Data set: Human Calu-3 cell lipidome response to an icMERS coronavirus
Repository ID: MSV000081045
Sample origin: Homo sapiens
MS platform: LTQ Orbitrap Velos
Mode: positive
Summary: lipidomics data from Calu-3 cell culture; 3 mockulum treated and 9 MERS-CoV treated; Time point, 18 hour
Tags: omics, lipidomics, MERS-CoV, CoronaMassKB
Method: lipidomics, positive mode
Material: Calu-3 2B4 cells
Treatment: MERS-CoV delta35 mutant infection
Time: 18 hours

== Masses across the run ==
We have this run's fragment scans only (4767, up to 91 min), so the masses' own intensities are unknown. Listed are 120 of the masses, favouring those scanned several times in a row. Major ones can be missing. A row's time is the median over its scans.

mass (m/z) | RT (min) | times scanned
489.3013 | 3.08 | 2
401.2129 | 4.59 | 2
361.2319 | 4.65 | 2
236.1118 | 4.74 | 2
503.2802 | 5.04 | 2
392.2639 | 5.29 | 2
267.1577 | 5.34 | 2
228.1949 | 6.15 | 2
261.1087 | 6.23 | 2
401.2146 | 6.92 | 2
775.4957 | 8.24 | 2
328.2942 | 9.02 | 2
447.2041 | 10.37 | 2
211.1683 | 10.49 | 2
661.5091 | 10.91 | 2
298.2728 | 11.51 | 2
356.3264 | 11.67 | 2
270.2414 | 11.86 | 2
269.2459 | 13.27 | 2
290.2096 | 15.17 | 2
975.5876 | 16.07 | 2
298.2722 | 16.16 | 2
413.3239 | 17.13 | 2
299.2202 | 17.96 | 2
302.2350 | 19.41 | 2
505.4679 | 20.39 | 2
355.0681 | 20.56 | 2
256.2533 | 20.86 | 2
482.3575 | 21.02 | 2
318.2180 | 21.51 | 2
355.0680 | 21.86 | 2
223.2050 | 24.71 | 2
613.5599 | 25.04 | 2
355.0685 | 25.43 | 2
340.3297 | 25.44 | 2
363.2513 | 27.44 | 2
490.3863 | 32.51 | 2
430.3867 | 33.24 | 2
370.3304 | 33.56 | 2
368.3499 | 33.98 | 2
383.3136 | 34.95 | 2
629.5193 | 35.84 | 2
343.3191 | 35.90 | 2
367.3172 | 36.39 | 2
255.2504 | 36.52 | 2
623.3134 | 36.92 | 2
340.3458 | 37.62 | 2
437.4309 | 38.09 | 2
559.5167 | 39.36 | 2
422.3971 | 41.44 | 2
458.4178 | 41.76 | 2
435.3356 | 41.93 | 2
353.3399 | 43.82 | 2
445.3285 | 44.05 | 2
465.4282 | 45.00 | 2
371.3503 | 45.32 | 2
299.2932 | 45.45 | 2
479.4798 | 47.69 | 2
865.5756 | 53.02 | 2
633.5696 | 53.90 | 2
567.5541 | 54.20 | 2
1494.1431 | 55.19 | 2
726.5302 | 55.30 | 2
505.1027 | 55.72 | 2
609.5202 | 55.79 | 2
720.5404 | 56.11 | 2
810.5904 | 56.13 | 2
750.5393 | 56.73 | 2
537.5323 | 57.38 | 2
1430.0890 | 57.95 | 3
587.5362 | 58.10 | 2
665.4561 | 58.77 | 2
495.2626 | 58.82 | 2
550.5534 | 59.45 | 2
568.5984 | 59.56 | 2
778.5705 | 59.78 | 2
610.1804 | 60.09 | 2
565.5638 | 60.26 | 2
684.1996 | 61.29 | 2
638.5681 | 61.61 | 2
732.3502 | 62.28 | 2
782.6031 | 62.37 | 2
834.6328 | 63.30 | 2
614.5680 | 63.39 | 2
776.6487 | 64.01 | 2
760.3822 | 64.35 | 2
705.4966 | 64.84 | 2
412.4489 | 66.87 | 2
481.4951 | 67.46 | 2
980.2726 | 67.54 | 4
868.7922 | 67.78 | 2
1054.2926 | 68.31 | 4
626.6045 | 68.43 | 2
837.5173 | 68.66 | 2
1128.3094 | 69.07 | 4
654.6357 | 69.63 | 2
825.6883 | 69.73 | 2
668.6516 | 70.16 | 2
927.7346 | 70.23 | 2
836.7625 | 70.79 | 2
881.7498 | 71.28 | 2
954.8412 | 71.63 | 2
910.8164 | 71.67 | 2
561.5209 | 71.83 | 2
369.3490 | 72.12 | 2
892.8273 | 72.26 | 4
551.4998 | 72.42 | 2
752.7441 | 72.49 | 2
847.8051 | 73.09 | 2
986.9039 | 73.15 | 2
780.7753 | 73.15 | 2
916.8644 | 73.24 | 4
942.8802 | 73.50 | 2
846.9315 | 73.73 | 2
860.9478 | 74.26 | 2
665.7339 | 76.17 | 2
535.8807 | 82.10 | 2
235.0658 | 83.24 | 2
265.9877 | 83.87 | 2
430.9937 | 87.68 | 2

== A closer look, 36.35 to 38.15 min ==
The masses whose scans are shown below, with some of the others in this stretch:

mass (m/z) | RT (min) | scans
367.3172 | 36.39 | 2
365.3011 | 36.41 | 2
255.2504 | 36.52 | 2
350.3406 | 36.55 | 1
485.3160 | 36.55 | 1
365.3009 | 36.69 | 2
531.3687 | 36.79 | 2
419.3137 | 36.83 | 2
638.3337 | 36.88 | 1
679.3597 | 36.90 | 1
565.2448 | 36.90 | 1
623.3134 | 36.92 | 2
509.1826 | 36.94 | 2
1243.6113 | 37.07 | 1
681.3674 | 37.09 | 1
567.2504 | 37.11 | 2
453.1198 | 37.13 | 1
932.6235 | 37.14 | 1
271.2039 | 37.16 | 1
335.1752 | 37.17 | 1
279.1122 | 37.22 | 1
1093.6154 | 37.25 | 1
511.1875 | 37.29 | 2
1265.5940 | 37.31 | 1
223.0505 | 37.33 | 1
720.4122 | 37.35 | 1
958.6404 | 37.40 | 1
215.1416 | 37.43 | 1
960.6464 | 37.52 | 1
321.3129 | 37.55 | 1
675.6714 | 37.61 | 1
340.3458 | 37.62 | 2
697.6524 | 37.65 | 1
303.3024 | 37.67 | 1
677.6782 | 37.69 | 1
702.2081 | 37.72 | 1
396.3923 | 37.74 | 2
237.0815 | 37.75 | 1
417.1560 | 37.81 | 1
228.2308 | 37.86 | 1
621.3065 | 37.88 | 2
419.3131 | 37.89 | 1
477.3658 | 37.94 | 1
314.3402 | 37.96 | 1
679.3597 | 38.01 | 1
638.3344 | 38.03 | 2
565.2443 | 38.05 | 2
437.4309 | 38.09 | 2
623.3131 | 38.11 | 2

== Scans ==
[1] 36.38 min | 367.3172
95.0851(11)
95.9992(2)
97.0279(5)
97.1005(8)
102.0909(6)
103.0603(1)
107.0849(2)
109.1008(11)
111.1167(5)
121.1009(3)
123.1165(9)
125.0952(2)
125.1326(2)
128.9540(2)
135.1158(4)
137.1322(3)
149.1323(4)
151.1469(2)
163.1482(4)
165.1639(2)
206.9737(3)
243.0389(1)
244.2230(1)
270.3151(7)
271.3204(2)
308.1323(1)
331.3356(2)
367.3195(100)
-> Fragments with one fitting formula: 165.1639 C12H21+, 163.1482 C12H19+, 149.1323 C11H17+, 137.1322 C10H17+, 125.1326 C9H17+, 123.1165 C9H15+, 121.1009 C9H13+, 111.1167 C8H15+, 109.1008 C8H13+, 107.0849 C8H11+, 102.0909 C5H12NO+, 97.1005 C7H13+, 95.0851 C7H11+.

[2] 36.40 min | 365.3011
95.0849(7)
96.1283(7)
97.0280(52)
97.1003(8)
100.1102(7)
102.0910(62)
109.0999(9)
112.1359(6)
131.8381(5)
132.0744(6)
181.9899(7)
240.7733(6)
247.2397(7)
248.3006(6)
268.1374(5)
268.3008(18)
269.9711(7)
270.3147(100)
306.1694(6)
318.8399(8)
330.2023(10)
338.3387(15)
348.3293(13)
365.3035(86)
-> Tentative composition C21H42NaO3+. This ion alone may not settle the call.

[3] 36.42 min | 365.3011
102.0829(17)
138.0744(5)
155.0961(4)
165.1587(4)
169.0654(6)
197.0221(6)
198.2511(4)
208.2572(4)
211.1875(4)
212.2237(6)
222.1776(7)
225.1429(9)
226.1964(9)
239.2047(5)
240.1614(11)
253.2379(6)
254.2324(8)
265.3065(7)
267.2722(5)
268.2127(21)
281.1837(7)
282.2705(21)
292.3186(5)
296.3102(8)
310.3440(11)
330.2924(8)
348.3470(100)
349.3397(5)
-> Tentative composition C21H42NaO3+. This ion alone may not settle the call. Some main peaks are unassigned, so the spectrum may be mixed.

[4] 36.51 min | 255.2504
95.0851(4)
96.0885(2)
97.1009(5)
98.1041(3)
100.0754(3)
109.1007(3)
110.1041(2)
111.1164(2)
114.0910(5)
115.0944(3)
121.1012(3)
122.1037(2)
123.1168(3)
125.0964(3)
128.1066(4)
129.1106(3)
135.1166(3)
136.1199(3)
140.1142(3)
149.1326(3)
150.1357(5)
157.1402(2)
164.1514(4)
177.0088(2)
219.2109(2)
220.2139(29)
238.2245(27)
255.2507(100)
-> The ion is C16H32NO+. What was isolated is the M+1 isotope of that ion.

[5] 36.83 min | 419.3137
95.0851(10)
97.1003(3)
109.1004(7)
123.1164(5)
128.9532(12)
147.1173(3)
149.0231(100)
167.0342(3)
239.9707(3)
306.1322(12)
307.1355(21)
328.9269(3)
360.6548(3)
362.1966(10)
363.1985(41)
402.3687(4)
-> Likely formula C26H42O4 ([M+H]+, ion C26H43O4+). Confidence 0.82. Likely class: Benzene and substituted derivatives.
Candidates for C26H42O4 [M+H]+, with the chance of each: 2-(16-methylheptadecoxycarbonyl)benzoic acid, CC(C)CCCCCCCCCCCCCCCOC(=O)c1ccccc1C(=O)O 0.06; Diisononyl phthalate, CC(C)CCCCCCOC(=O)c1ccccc1C(=O)OCCCCCCC(C)C 0.04; 2-octadecoxycarbonylbenzoic acid, CCCCCCCCCCCCCCCCCCOC(=O)c1ccccc1C(=O)O 0.03; other 0.87
Peak formulas, by exact mass: 95.0851 C7H11+; 109.1004 C8H13+; 123.1164 C9H15+; 149.0231 C8H5O3+

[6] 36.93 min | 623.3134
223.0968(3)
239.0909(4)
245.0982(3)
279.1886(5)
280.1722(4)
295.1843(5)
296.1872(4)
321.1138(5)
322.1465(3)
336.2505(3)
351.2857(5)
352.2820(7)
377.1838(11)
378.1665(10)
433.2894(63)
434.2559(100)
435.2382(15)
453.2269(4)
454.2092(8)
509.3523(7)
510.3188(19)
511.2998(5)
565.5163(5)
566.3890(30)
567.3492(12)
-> Tentative composition C33H51O7P2+. What was isolated is the M+2 isotope of that ion.

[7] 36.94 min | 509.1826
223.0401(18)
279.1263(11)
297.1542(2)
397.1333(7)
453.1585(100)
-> Tentative formulas, best first: C26H29N4O5S+, score 0.13.

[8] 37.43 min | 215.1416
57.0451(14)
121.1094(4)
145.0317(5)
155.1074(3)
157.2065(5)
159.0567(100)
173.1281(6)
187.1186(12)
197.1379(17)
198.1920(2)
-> No confident match or formula.

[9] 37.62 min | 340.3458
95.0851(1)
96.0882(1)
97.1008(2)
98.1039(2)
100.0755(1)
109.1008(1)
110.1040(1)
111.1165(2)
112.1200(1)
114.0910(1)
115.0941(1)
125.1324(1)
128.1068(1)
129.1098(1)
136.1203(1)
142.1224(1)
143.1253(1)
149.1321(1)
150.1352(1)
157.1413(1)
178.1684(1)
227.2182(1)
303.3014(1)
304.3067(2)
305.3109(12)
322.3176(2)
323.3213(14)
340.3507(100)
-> Tentative composition C22H44NO+. What was isolated is the M+2 isotope of that ion.

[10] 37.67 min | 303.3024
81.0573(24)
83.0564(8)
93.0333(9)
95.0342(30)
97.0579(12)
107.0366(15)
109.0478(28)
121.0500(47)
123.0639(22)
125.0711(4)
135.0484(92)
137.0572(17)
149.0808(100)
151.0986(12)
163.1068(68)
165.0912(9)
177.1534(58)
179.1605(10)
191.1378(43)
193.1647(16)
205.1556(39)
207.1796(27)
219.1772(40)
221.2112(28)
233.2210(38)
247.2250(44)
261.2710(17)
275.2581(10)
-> Tentative composition C22H39+. This scan alone may not settle the call. Some main peaks are unassigned, so the spectrum may be mixed.

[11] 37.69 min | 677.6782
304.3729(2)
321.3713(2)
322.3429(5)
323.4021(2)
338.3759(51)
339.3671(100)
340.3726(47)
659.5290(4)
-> Tentative composition C44H87N2O2+. What was isolated is the M+2 isotope of that ion.

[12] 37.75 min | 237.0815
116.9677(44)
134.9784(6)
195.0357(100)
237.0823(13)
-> Likely inorganic or metal-containing ion. Confidence 0.93.

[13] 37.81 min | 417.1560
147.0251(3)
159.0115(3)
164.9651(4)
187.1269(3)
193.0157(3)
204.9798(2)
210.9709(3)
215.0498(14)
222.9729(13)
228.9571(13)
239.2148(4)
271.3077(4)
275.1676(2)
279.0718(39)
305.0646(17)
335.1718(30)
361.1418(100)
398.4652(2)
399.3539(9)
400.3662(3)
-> Tentative composition C19H31O6P2+. This scan alone may not settle the call. Some main peaks are unassigned, so the spectrum may be mixed.

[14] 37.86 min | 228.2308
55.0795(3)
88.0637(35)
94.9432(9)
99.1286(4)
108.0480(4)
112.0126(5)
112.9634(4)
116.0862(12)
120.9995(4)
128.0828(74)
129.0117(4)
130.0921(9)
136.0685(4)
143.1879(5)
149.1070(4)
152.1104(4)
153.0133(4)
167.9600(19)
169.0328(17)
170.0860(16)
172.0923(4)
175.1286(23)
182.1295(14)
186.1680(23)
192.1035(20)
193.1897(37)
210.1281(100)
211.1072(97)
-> Tentative composition C14H30NO+. Some main peaks are unassigned, so the spectrum may be mixed.

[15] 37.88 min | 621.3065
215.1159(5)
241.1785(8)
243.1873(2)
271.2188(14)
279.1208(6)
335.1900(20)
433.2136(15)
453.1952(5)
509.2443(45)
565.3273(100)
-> The ion is C33H51O7P2+. This scan alone may not settle the call.

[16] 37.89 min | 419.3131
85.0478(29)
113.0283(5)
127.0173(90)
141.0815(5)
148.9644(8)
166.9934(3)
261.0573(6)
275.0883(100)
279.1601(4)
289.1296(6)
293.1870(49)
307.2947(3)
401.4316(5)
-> The ion is C26H43O4+. This scan alone may not settle the call. Some main peaks are unassigned, so the spectrum may be mixed.

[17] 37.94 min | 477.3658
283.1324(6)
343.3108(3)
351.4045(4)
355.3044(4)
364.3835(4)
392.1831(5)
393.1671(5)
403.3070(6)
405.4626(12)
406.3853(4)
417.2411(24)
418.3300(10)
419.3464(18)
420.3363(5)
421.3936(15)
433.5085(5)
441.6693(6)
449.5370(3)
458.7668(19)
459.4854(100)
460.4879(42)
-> Tentative composition C28H49N2O4+. This scan alone may not settle the call.

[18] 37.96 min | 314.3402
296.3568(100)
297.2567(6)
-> Tentative composition C20H44NO+. Some main peaks are unassigned, so the spectrum may be mixed.

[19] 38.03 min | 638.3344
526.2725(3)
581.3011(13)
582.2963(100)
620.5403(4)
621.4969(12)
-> Tentative composition C33H54NO7P2+. This ion alone may not settle the call. Some main peaks are unassigned, so the spectrum may be mixed.

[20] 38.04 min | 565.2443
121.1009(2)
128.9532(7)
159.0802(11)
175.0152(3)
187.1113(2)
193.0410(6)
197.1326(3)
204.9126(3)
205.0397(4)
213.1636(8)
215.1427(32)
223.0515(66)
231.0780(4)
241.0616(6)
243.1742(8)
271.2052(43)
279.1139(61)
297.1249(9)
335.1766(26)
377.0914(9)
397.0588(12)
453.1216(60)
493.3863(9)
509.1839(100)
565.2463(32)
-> Tentative composition C29H43O7P2+. Confidence 0.58.
Peak formulas, by exact mass: 159.0802 C11H11O+; 213.1636 C16H21+; 215.1427 C15H19O+; 223.0515 C11H12O3P+; 241.0616 C11H14O4P+; 243.1742 C17H23O+; 271.2052 C19H27O+; 279.1139 C15H20O3P+; 297.1249 C15H22O4P+; 335.1766 C19H28O3P+; 377.0914 C15H23O7P2+; 397.0588 C17H19O7P2+; 453.1216 C21H27O7P2+; 509.1839 C25H35O7P2+ (C4H8 lost); 565.2463 C29H43O7P2+ (precursor)

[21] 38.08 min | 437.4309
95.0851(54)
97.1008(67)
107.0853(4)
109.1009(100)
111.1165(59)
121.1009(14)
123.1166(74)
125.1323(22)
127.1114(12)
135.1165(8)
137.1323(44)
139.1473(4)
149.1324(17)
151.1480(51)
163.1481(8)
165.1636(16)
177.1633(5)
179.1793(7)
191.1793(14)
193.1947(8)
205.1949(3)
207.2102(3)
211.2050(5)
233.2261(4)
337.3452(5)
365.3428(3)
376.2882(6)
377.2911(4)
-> Likely formula C29H56O2 ([M+H]+, ion C29H57O2+). Confidence 0.86.
Peak formulas, by exact mass: 95.0851 C7H11+; 97.1008 C7H13+; 107.0853 C8H11+; 109.1009 C8H13+; 111.1165 C8H15+; 121.1009 C9H13+; 123.1166 C9H15+; 125.1323 C9H17+; 127.1114 C8H15O+; 135.1165 C10H15+; 137.1323 C10H17+; 139.1473 C10H19+; 149.1324 C11H17+; 151.1480 C11H19+; 163.1481 C12H19+; 165.1636 C12H21+; 177.1633 C13H21+; 179.1793 C13H23+; 191.1793 C14H23+; 193.1947 C14H25+; 211.2050 C14H27O+; 337.3452 C23H45O+

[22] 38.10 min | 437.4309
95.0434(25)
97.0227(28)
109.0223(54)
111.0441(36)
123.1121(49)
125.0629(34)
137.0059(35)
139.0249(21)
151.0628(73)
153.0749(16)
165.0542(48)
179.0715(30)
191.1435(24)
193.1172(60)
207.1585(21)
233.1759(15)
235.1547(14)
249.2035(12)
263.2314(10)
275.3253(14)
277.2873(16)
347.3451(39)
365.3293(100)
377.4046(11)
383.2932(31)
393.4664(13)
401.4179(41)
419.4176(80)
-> The ion is C29H57O2+. This scan alone may not settle the call. Some main peaks are unassigned, so the spectrum may be mixed.

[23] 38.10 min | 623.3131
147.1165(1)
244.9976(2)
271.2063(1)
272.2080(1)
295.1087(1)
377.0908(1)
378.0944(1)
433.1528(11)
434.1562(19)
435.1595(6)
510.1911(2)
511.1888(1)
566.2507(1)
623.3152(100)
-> Tentative composition C33H51O7P2+. What was isolated is the M+2 isotope of that ion.

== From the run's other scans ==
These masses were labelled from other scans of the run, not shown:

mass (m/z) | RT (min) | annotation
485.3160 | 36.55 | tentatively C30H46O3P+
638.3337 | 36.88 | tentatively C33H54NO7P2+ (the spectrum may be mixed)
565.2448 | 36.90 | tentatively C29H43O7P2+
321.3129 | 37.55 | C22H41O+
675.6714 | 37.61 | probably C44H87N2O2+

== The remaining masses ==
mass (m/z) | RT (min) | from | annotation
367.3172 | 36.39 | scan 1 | unlabelled
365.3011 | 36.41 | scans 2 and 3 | tentatively C21H42NaO3+
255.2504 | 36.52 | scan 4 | perhaps an isotope peak of C16H32NO+
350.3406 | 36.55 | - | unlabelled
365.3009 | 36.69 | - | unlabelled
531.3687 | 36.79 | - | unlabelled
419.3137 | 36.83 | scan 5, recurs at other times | probably C26H42O4 [M+H]+ (perhaps background, or a peak's tail)
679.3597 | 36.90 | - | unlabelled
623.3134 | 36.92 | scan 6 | perhaps an isotope peak of C33H51O7P2+
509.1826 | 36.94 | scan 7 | unlabelled
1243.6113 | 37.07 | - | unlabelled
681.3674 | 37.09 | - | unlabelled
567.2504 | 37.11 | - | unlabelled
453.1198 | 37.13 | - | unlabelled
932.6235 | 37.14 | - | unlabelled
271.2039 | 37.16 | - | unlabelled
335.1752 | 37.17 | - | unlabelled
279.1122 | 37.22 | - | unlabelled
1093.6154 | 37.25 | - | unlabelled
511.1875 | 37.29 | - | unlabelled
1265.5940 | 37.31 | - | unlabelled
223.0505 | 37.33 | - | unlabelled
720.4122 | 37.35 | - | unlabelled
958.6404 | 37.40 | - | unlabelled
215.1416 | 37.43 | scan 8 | unlabelled
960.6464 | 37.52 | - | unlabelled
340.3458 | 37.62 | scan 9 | perhaps an isotope peak of C22H44NO+
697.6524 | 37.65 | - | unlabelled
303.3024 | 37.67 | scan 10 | tentatively C22H39+ (the spectrum may be mixed)
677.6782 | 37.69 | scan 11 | perhaps an isotope peak of C44H87N2O2+
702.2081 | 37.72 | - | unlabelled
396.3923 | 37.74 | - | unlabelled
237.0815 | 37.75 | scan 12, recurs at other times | probably an inorganic or metal-containing ion (perhaps background, or a peak's tail)
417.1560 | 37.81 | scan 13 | tentatively C19H31O6P2+ (the spectrum may be mixed)
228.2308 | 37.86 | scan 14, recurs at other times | tentatively C14H30NO+ (the spectrum may be mixed) (perhaps background, or a peak's tail)
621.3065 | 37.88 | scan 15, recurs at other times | probably C33H51O7P2+ (perhaps background, or a peak's tail)
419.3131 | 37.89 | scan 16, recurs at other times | probably C26H43O4+ (the spectrum may be mixed) (perhaps background, or a peak's tail)
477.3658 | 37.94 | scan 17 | tentatively C28H49N2O4+
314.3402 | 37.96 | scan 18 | tentatively C20H44NO+ (the spectrum may be mixed)
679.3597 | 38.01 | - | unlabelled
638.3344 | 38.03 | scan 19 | tentatively C33H54NO7P2+ (the spectrum may be mixed)
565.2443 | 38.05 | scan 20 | tentatively C29H43O7P2+
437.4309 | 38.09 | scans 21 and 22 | probably C29H56O2 [M+H]+
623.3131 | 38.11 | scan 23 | perhaps an isotope peak of C33H51O7P2+